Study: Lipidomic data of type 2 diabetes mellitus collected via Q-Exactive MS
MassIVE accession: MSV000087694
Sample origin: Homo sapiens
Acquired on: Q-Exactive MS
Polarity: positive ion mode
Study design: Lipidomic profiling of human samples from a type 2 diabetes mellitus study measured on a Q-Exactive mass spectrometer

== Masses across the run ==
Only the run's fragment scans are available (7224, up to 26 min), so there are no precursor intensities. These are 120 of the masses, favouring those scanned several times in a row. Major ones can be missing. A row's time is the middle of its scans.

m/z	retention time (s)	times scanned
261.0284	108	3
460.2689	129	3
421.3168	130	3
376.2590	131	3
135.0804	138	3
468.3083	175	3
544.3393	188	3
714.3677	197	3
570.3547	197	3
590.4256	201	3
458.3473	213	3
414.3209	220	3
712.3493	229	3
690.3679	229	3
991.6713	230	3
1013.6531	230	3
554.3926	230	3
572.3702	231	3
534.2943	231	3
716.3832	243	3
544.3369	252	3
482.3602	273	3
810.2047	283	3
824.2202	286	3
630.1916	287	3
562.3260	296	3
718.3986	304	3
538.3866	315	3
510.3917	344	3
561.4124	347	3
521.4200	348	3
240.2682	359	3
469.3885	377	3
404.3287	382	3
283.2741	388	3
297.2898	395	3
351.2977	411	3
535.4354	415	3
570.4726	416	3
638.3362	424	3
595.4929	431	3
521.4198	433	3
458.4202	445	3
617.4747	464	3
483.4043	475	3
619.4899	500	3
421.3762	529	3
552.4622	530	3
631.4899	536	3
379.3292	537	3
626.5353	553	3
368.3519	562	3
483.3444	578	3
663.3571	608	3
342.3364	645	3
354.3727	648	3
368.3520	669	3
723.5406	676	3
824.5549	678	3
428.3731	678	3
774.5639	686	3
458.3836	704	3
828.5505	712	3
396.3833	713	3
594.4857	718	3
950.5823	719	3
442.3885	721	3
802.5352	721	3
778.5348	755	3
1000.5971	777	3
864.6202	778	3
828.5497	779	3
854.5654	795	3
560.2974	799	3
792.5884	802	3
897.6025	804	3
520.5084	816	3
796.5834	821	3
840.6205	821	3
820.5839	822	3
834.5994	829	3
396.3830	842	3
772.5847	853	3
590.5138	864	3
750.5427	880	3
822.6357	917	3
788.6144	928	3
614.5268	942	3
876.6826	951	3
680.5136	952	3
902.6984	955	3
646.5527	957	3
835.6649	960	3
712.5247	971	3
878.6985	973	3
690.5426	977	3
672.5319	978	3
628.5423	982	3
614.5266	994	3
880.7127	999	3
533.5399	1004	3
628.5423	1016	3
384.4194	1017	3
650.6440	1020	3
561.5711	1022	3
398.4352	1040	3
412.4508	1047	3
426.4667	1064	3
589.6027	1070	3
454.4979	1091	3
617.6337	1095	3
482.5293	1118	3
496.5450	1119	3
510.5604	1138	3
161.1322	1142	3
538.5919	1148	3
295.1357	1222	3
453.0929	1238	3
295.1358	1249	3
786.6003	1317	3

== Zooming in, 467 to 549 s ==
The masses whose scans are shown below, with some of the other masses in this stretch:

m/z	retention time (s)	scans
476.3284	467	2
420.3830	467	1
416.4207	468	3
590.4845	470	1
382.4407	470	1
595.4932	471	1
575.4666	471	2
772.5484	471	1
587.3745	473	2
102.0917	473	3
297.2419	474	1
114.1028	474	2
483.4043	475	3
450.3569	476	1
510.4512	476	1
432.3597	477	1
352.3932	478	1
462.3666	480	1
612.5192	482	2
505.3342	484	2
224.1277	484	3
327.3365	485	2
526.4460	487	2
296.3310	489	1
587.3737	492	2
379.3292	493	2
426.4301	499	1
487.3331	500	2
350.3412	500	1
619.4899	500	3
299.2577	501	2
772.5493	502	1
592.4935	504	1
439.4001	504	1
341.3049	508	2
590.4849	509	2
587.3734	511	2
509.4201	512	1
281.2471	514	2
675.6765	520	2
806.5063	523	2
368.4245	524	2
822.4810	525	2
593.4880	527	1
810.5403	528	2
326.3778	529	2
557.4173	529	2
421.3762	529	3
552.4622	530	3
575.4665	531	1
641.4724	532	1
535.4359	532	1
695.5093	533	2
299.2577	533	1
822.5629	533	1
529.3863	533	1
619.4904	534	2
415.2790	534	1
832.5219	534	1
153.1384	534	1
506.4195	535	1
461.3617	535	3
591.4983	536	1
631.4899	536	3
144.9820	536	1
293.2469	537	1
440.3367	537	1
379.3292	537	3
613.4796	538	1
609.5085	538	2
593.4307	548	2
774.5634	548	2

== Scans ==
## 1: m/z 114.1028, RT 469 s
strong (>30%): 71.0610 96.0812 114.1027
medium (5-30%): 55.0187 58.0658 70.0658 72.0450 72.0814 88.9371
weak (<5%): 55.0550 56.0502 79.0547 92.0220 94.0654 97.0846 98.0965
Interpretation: Ion C5H12N3+, likely [M+H]+ of C5H11N3; structure open.
Peak formulas, by exact mass: 56.0502 = C3H6N+ (C2H6N2 lost) | 58.0658 = C3H8N+ (C2H4N2 lost) | 70.0658 = C4H8N+ (CH4N2 lost) | 71.0610 = C3H7N2+ (C2H5N lost) | 72.0814 = C4H10N+ (CH2N2 lost) | 114.1027 = C5H12N3+ (precursor)

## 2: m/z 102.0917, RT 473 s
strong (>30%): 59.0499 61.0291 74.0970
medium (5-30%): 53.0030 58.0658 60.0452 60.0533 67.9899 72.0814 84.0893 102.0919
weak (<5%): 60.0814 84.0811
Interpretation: Tentative composition C5H12NO+.
Peak formulas, by exact mass: 58.0658 = C3H8N+ (C2H4O lost) | 59.0499 = C3H7O+ (C2H5N lost) | 60.0452 = C2H6NO+ (C3H6 lost) | 72.0814 = C4H10N+ (CH2O lost) | 74.0970 = C4H12N+ (CO lost) | 102.0919 = C5H12NO+ (precursor)

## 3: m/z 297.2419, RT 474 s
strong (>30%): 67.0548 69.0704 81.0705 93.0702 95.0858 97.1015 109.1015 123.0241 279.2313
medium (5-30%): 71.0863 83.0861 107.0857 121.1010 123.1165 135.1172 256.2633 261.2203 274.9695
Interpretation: Ion formula C18H33O3+; adduct and structure open.
Peak formulas, by exact mass: 67.0548 = C5H7+ | 69.0704 = C5H9+ | 71.0863 = C5H11+ | 81.0705 = C6H9+ | 83.0861 = C6H11+ | 93.0702 = C7H9+ | 95.0858 = C7H11+ | 97.1015 = C7H13+ | 107.0857 = C8H11+ (C10H22O3 lost) | 109.1015 = C8H13+ (C10H20O3 lost) | 121.1010 = C9H13+ (C9H20O3 lost) | 123.1165 = C9H15+ (C9H18O3 lost) | 135.1172 = C10H15+ (C8H18O3 lost)

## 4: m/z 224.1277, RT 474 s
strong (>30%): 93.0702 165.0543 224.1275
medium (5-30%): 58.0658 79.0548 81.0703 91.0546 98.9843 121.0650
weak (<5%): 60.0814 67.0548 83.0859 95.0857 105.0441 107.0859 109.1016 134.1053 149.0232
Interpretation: Ion formula C12H18NO3+; adduct and structure open.
Peak formulas, by exact mass: 58.0658 = C3H8N+ (C9H10O3 lost) | 60.0814 = C3H10N+ (C9H8O3 lost) | 67.0548 = C5H7+ (C7H11NO3 lost) | 79.0548 = C6H7+ (C6H11NO3 lost) | 81.0703 = C6H9+ (C6H9NO3 lost) | 83.0859 = C6H11+ (C6H7NO3 lost) | 91.0546 = C7H7+ (C5H11NO3 lost) | 93.0702 = C7H9+ (C5H9NO3 lost) | 95.0857 = C7H11+ (C5H7NO3 lost) | 107.0859 = C8H11+ (C4H7NO3 lost) | 109.1016 = C8H13+ (C4H5NO3 lost) | 121.0650 = C8H9O+ (C4H9NO2 lost) | 165.0543 = C9H9O3+ (C3H9N lost) | 224.1275 = C12H18NO3+ (precursor)
Structure candidates for C12H18NO3 [M]+, most likely first: tyrosine betaine, C[N+](C)(C)C(Cc1ccc(O)cc1)C(=O)O (0.10) | C[N+](C)(C)CC(OC(=O)O)c1ccccc1 (in silico) (0.05) | none of these (0.85)

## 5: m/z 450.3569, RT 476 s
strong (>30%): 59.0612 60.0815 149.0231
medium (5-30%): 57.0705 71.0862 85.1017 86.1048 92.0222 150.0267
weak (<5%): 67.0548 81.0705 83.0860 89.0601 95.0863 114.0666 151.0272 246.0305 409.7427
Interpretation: Tentative composition C27H48NO4+. This ion alone may not settle the call.
Peak formulas, by exact mass: 57.0705 = C4H9+ | 71.0862 = C5H11+ | 81.0705 = C6H9+ | 83.0860 = C6H11+ | 85.1017 = C6H13+ | 95.0863 = C7H11+ | 149.0231 = C8H5O3+

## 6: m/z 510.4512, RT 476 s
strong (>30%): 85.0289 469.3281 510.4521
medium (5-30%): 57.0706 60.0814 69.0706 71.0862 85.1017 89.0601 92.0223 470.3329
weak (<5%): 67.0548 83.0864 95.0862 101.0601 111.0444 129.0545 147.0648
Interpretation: A weak lead: CAR 24:1, C31H60NO4, [M]+. This spectrum alone may not be enough to confirm it.
Peak formulas, by exact mass: 57.0706 = C4H9+ | 60.0814 = C3H10N+ | 69.0706 = C5H9+ | 71.0862 = C5H11+ | 85.0289 = C4H5O2+ | 85.1017 = C6H13+ | 95.0862 = C7H11+ | 129.0545 = C6H9O3+ | 510.4521 = C31H60NO4+ (precursor)

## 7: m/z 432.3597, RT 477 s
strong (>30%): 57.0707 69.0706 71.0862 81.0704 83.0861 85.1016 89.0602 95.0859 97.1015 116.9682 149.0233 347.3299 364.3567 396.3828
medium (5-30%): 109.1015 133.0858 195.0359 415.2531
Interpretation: By mass alone: 149.0233 C8H5O3+, 133.0858 C6H13O3+, 109.1015 C8H13+, 97.1015 C7H13+, 95.0859 C7H11+, 89.0602 C4H9O2+, 85.1016 C6H13+, 83.0861 C6H11+, 81.0704 C6H9+, 71.0862 C5H11+. Commonly read as 149.0233 (phthalate), 133.0858 (polyethylene glycol unit), 89.0602 (polyethylene glycol unit), though other structures fit. No formula scored well. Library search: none.

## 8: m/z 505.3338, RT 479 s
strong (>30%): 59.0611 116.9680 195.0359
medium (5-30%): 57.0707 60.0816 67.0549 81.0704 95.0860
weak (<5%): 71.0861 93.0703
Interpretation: By mass alone: 95.0860 C7H11+, 81.0704 C6H9+, 67.0549 C5H7+. No formula scored well. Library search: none.

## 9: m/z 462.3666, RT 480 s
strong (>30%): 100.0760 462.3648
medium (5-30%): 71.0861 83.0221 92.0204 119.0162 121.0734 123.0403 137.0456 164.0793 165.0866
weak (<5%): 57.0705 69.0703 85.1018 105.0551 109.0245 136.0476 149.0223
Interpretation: By mass alone: 137.0456 C5H5N4O+, 105.0551 C4H9O3+, 100.0760 C5H10NO+, 85.1018 C6H13+, 71.0861 C5H11+, 69.0703 C5H9+, 57.0705 C4H9+. No formula scored well. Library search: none.

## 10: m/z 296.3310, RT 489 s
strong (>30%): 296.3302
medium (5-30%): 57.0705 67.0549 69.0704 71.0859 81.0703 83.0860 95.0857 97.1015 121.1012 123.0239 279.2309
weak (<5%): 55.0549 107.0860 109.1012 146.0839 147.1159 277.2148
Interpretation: Ion formula C20H42N+; adduct and structure open.
Peak formulas, by exact mass: 55.0549 = C4H7+ | 57.0705 = C4H9+ | 67.0549 = C5H7+ | 69.0704 = C5H9+ | 71.0859 = C5H11+ | 81.0703 = C6H9+ | 83.0860 = C6H11+ | 95.0857 = C7H11+ | 97.1015 = C7H13+ (C13H29N lost) | 109.1012 = C8H13+ | 296.3302 = C20H42N+ (precursor)

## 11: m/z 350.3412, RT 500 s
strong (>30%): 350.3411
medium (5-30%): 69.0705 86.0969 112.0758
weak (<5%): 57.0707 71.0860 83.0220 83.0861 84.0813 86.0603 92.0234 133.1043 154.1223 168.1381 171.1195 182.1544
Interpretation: Ion formula C23H44NO+; adduct and structure open. Likely class: Piperidines.
Peak formulas, by exact mass: 69.0705 = C5H9+ | 83.0861 = C6H11+ | 84.0813 = C5H10N+ | 86.0969 = C5H12N+ | 112.0758 = C6H10NO+ | 154.1223 = C9H16NO+ (C14H28 lost) | 168.1381 = C10H18NO+ (C13H26 lost) | 182.1544 = C11H20NO+ (C12H24 lost) | 350.3411 = C23H44NO+ (precursor)

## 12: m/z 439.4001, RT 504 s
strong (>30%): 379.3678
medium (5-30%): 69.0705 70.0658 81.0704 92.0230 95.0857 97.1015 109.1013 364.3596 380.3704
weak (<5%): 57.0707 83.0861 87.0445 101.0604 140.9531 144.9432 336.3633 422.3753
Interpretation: By mass alone: 109.1013 C8H13+, 97.1015 C7H13+, 95.0857 C7H11+, 81.0704 C6H9+, 69.0705 C5H9+. No formula scored well. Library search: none.

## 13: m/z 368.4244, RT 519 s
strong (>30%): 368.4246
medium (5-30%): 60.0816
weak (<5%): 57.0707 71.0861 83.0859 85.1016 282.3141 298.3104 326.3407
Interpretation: Ion formula C25H54N+; adduct and structure open. Likely class: Organonitrogen compounds.
Peak formulas, by exact mass: 57.0707 = C4H9+ | 60.0816 = C3H10N+ | 71.0861 = C5H11+ | 83.0859 = C6H11+ | 85.1016 = C6H13+ | 368.4246 = C25H54N+ (precursor)
Structure candidates, most likely first: docosyl(trimethyl)azanium, CCCCCCCCCCCCCCCCCCCCCC[N+](C)(C)C as [M]+ (0.07) | N-propan-2-yldocosan-1-amine, CCCCCCCCCCCCCCCCCCCCCCNC(C)C as [M+H]+ (0.05) | none of these (0.88)

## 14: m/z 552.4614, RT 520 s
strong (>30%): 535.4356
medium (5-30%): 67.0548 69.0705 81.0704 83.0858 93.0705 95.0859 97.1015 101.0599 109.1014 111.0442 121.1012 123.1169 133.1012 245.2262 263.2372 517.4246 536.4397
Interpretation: Tentative composition C33H62NO5+.
Peak formulas, by exact mass: 67.0548 = C5H7+ | 69.0705 = C5H9+ | 81.0704 = C6H9+ | 83.0858 = C6H11+ | 93.0705 = C7H9+ | 95.0859 = C7H11+ | 97.1015 = C7H13+ | 101.0599 = C5H9O2+ | 109.1014 = C8H13+ | 111.0442 = C6H7O2+ | 121.1012 = C9H13+ | 123.1169 = C9H15+ | 133.1012 = C10H13+ | 245.2262 = C18H29+ | 263.2372 = C18H31O+ | 517.4246 = C33H57O4+ (H2O + NH3 lost) | 535.4356 = C33H59O5+ (NH3 lost)

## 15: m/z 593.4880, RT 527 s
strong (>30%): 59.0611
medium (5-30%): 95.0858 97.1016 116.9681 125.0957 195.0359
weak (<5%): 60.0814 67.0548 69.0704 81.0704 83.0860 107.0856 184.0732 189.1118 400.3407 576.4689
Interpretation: By mass alone: 97.1016 C7H13+, 95.0858 C7H11+. No formula scored well. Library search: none.

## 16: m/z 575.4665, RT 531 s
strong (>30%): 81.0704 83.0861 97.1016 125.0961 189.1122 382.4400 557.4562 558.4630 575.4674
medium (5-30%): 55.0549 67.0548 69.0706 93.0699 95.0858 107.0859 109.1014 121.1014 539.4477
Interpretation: Tentative composition C36H63O5+.
Peak formulas, by exact mass: 55.0549 = C4H7+ | 67.0548 = C5H7+ | 69.0706 = C5H9+ | 81.0704 = C6H9+ | 83.0861 = C6H11+ | 93.0699 = C7H9+ | 95.0858 = C7H11+ | 97.1016 = C7H13+ | 107.0859 = C8H11+ | 109.1014 = C8H13+ | 121.1014 = C9H13+ | 125.0961 = C8H13O+ | 189.1122 = C9H17O4+ | 539.4477 = C36H59O3+ (2 H2O lost) | 557.4562 = C36H61O4+ (H2O lost) | 575.4674 = C36H63O5+ (precursor)

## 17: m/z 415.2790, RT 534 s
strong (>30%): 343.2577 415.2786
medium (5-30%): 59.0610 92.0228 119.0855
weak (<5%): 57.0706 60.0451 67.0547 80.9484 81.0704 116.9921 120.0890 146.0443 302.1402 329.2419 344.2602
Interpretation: By mass alone: 119.0855 C9H11+, 59.0610 C2H7N2+. No formula scored well. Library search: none.

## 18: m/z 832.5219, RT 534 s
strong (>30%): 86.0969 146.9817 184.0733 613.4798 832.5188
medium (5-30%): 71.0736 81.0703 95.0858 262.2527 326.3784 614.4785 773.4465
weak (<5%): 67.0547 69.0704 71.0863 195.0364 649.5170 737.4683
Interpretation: By mass alone: 95.0858 C7H11+, 86.0969 C5H12N+, 81.0703 C6H9+. No formula scored well. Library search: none.

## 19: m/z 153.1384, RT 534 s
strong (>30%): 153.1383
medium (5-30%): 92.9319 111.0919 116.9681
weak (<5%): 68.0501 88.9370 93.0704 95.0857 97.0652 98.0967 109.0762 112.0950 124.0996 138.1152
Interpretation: Ion formula C9H17N2+; adduct and structure open.

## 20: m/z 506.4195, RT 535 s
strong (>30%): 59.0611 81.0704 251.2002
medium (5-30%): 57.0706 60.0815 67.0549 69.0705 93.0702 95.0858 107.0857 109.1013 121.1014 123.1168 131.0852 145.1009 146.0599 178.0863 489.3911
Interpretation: By mass alone: 146.0599 C9H8NO+, 123.1168 C9H15+, 121.1014 C9H13+, 109.1013 C8H13+, 107.0857 C8H11+, 95.0858 C7H11+, 93.0702 C7H9+, 81.0704 C6H9+, 69.0705 C5H9+, 67.0549 C5H7+. No formula scored well. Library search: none.

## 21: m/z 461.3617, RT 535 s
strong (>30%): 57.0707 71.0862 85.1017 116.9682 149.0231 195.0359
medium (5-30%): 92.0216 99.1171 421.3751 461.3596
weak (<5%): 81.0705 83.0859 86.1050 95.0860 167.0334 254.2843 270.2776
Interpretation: Tentatively CC(C)CCCCCCCCOC(=O)c1ccccc1C(=O)OCCCCCCCC(C)C or a related isomer (C29H48O4, [M+H]+). Likely class: Benzene and substituted derivatives.
Peak formulas, by exact mass: 57.0707 = C4H9+ | 71.0862 = C5H11+ | 81.0705 = C6H9+ | 85.1017 = C6H13+ | 99.1171 = C7H15+ | 149.0231 = C8H5O3+ | 167.0334 = C8H7O4+ | 461.3596 = C29H49O4+ (precursor)
Structure candidates for C29H48O4 [M+H]+, most likely first: CC(C)CCCCCCCCOC(=O)c1ccccc1C(=O)OCCCCCCCC(C)C (0.15) | 1-O-decyl 2-O-undecyl benzene-1,2-dicarboxylate, CCCCCCCCCCCOC(=O)c1ccccc1C(=O)OCCCCCCCCCC (0.08) | CC(C)CCCCCCCCCCOC(=O)c1ccccc1C(=O)OCCCCCC(C)C (0.05) | 1-O-decyl 2-O-(9-methyldecyl) benzene-1,2-dicarboxylate, CCCCCCCCCCOC(=O)c1ccccc1C(=O)OCCCCCCCCC(C)C (0.04) | 2-O-(8-methylnonyl) 1-O-undecyl benzene-1,2-dicarboxylate, CCCCCCCCCCCOC(=O)c1ccccc1C(=O)OCCCCCCCC(C)C (0.03) | none of these (0.65)

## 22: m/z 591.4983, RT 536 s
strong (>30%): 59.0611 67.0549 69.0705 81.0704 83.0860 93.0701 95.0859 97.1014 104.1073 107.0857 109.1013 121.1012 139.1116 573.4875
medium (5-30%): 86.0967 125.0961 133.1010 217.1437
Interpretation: By mass alone: 139.1116 C9H15O+, 125.0961 C8H13O+, 121.1012 C9H13+, 109.1013 C8H13+, 107.0857 C8H11+, 104.1073 C5H14NO+, 97.1014 C7H13+, 95.0859 C7H11+, 93.0701 C7H9+, 86.0967 C5H12N+, 83.0860 C6H11+, 81.0704 C6H9+, 69.0705 C5H9+, 67.0549 C5H7+. Commonly read as 104.1073 (choline), though other structures fit. No formula scored well. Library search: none.

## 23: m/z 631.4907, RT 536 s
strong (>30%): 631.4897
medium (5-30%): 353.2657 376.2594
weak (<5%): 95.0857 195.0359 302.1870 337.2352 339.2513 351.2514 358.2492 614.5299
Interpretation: Tentative composition C37H68NaO6+. This ion alone may not settle the call.
Peak formulas, by exact mass: 95.0857 = C7H11+ | 337.2352 = C18H34NaO4+ | 339.2513 = C18H36NaO4+ | 351.2514 = C19H36NaO4+ | 358.2492 = C21H35NaO3+• | 631.4897 = C37H68NaO6+ (precursor)

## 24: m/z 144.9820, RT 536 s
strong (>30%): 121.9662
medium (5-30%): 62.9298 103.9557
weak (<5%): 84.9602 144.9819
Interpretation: Reads as inorganic or metal-containing ion.

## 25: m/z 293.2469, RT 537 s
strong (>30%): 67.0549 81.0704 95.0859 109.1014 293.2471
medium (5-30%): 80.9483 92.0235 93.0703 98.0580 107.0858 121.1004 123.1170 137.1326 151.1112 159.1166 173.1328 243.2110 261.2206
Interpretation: Probably FA 18:3 methyl ester, C19H32O2, as [M+H]+.
Peak formulas, by exact mass: 67.0549 = C5H7+ | 81.0704 = C6H9+ | 93.0703 = C7H9+ | 95.0859 = C7H11+ (C12H22O2 lost) | 107.0858 = C8H11+ (C11H22O2 lost) | 109.1014 = C8H13+ (C11H20O2 lost) | 123.1170 = C9H15+ (C10H18O2 lost) | 137.1326 = C10H17+ (C9H16O2 lost) | 151.1112 = C10H15O+ (C9H18O lost) | 159.1166 = C12H15+ | 243.2110 = C18H27+ | 293.2471 = C19H33O2+ (precursor)

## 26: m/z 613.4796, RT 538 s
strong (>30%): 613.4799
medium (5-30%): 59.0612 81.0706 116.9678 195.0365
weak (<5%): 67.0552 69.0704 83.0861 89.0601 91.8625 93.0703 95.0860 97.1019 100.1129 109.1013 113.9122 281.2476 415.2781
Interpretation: By mass alone: 109.1013 C8H13+, 97.1019 C7H13+, 95.0860 C7H11+, 93.0703 C7H9+, 89.0601 C4H9O2+, 83.0861 C6H11+, 81.0706 C6H9+, 69.0704 C5H9+. No formula scored well. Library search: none.

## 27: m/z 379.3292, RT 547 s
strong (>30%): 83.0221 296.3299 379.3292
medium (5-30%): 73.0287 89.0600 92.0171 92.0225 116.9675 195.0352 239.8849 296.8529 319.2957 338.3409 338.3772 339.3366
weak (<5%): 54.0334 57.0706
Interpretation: By mass alone: 89.0600 C4H9O2+, 73.0287 C3H5O2+. Commonly read as 89.0600 (polyethylene glycol unit), though other structures fit. No formula scored well. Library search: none.

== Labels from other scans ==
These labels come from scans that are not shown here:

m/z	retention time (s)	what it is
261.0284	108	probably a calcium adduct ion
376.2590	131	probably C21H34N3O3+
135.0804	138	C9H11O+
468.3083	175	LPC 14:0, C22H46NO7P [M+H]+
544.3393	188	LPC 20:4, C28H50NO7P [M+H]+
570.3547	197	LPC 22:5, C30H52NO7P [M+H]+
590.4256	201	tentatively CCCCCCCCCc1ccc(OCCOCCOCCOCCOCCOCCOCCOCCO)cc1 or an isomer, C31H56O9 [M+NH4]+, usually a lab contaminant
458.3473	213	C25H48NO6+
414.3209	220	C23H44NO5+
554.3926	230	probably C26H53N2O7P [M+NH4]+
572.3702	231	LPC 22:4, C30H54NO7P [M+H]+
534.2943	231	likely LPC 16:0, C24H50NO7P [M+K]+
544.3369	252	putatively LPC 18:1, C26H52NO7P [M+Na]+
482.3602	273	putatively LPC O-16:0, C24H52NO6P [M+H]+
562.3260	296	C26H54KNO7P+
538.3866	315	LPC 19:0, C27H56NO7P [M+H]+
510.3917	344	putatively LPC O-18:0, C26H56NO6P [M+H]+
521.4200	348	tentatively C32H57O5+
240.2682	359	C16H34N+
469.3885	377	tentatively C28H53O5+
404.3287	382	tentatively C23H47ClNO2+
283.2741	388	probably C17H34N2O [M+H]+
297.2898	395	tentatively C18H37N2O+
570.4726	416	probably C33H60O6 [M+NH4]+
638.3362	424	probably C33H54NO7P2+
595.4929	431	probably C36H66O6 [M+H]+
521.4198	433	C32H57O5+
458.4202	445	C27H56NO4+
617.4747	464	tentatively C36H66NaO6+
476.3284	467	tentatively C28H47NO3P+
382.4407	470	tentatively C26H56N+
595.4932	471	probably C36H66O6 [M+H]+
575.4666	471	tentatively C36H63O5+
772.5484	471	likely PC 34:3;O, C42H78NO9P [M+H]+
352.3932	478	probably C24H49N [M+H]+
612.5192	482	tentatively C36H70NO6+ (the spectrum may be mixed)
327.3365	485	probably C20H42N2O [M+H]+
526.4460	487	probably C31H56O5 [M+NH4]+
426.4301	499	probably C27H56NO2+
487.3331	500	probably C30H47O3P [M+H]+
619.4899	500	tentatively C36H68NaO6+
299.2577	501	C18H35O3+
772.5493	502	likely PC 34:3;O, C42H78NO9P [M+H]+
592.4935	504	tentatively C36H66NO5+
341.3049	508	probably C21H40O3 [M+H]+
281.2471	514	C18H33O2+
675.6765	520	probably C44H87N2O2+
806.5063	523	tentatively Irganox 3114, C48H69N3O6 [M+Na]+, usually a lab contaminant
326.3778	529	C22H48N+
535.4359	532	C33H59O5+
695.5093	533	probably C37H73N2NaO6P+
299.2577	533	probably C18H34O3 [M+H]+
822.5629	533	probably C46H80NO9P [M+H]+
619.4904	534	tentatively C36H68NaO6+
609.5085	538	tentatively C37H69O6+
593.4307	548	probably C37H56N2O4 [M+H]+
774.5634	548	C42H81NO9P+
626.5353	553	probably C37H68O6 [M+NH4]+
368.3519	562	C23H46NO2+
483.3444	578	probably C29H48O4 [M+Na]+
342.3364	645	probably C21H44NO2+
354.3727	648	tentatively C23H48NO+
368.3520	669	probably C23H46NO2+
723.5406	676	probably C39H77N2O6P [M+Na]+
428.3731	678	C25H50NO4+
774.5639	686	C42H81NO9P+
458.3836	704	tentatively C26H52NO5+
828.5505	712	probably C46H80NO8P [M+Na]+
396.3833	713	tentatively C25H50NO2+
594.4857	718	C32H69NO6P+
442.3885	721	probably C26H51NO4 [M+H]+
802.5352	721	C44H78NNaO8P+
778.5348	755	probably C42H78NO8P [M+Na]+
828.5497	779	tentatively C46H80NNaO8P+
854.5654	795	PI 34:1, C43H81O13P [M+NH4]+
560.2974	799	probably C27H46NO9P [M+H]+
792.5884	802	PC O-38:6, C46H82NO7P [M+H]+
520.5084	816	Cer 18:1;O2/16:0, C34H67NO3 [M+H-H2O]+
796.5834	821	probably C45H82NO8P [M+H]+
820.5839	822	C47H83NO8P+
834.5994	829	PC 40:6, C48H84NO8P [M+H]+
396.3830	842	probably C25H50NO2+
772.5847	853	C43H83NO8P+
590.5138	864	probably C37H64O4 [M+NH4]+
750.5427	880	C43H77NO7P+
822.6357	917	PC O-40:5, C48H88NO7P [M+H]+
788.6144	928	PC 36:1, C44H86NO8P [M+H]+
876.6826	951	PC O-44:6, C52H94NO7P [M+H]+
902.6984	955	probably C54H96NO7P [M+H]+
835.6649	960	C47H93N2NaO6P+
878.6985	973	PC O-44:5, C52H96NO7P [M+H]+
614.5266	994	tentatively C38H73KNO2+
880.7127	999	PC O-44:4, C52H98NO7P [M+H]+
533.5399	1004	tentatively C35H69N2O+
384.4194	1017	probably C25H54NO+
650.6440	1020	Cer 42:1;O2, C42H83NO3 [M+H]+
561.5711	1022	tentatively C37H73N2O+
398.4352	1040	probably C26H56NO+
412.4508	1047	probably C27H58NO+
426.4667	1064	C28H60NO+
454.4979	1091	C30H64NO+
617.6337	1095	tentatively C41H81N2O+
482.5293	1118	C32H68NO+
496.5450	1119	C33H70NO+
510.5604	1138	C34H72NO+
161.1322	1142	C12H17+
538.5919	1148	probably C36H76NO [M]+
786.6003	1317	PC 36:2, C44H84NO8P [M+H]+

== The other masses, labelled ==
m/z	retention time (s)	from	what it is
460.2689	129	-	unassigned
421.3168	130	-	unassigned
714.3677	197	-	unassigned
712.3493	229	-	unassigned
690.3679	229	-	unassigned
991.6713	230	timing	probably [2M+H]+ of the molecule that gives 534.2943 (likely LPC 16:0)
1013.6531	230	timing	probably [2M+Na]+ of the molecule that gives 534.2943 (likely LPC 16:0)
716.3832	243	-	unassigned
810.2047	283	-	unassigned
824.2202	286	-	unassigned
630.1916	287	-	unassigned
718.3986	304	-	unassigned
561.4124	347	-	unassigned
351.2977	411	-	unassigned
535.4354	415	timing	probably [M+H-H2O]+ of the molecule that gives 570.4726 (C33H60O6)
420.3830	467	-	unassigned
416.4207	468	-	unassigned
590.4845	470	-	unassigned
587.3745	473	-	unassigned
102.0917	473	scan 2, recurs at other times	tentatively C5H12NO+ (perhaps background, or a peak's tail)
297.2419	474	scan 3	C18H33O3+
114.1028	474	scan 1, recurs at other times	probably C5H11N3 [M+H]+ (perhaps background, or a peak's tail)
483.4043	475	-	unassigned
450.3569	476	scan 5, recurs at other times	tentatively C27H48NO4+ (perhaps background, or a peak's tail)
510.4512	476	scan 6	tentatively CAR 24:1, C31H60NO4 [M]+
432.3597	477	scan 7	unassigned
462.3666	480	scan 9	unassigned
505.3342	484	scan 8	unassigned
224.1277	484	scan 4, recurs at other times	C12H18NO3+ (perhaps background, or a peak's tail)
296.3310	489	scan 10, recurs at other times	C20H42N+ (perhaps background, or a peak's tail)
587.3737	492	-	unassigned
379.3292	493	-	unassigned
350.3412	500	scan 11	C23H44NO+
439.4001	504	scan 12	unassigned
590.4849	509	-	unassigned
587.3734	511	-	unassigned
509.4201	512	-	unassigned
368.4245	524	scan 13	C25H54N+
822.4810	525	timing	probably [M+K]+ of the molecule that gives 806.5063 (tentatively Irganox 3114), usually a lab contaminant
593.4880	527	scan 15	unassigned
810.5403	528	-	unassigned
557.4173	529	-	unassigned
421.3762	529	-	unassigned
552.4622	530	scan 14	tentatively C33H62NO5+
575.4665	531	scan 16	tentatively C36H63O5+
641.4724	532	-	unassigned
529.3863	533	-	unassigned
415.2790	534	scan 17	unassigned
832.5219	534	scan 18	unassigned
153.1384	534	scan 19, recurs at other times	probably C9H17N2+ (perhaps background, or a peak's tail)
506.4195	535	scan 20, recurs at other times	unassigned (perhaps background, or a peak's tail)
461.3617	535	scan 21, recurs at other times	tentatively CC(C)CCCCCCCCOC(=O)c1ccccc1C(=O)OCCCCCCCC(C)C or an isomer, C29H48O4 [M+H]+, usually a lab contaminant (perhaps background, or a peak's tail)
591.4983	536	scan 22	unassigned
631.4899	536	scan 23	tentatively C37H68NaO6+
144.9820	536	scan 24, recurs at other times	probably an inorganic or metal-containing ion (perhaps background, or a peak's tail)
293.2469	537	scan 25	likely FA 18:3 methyl ester, C19H32O2 [M+H]+
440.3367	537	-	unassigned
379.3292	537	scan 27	unassigned
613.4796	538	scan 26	unassigned
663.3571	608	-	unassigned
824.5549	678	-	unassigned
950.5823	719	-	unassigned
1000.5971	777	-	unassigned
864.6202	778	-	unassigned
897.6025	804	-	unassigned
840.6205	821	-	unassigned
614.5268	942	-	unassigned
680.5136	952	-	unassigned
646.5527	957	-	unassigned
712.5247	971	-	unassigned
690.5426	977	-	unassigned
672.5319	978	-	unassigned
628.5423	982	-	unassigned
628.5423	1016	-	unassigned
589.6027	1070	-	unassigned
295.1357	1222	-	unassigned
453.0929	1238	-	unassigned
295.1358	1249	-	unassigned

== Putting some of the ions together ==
- At 231 s, 3 masses probably come from one molecule, likely LPC 16:0 (C24H50NO7P): 534.2943 [M+K]+, 991.6713 [2M+H]+ and 1013.6531 [2M+Na]+.
- At 416 s, 2 masses probably come from one molecule, C33H60O6: 570.4726 [M+NH4]+ and 535.4354 [M+H-H2O]+.
- At 523 s, 2 masses probably come from one molecule, tentatively Irganox 3114 (C48H69N3O6), usually a lab contaminant: 806.5063 [M+Na]+ and 822.4810 [M+K]+.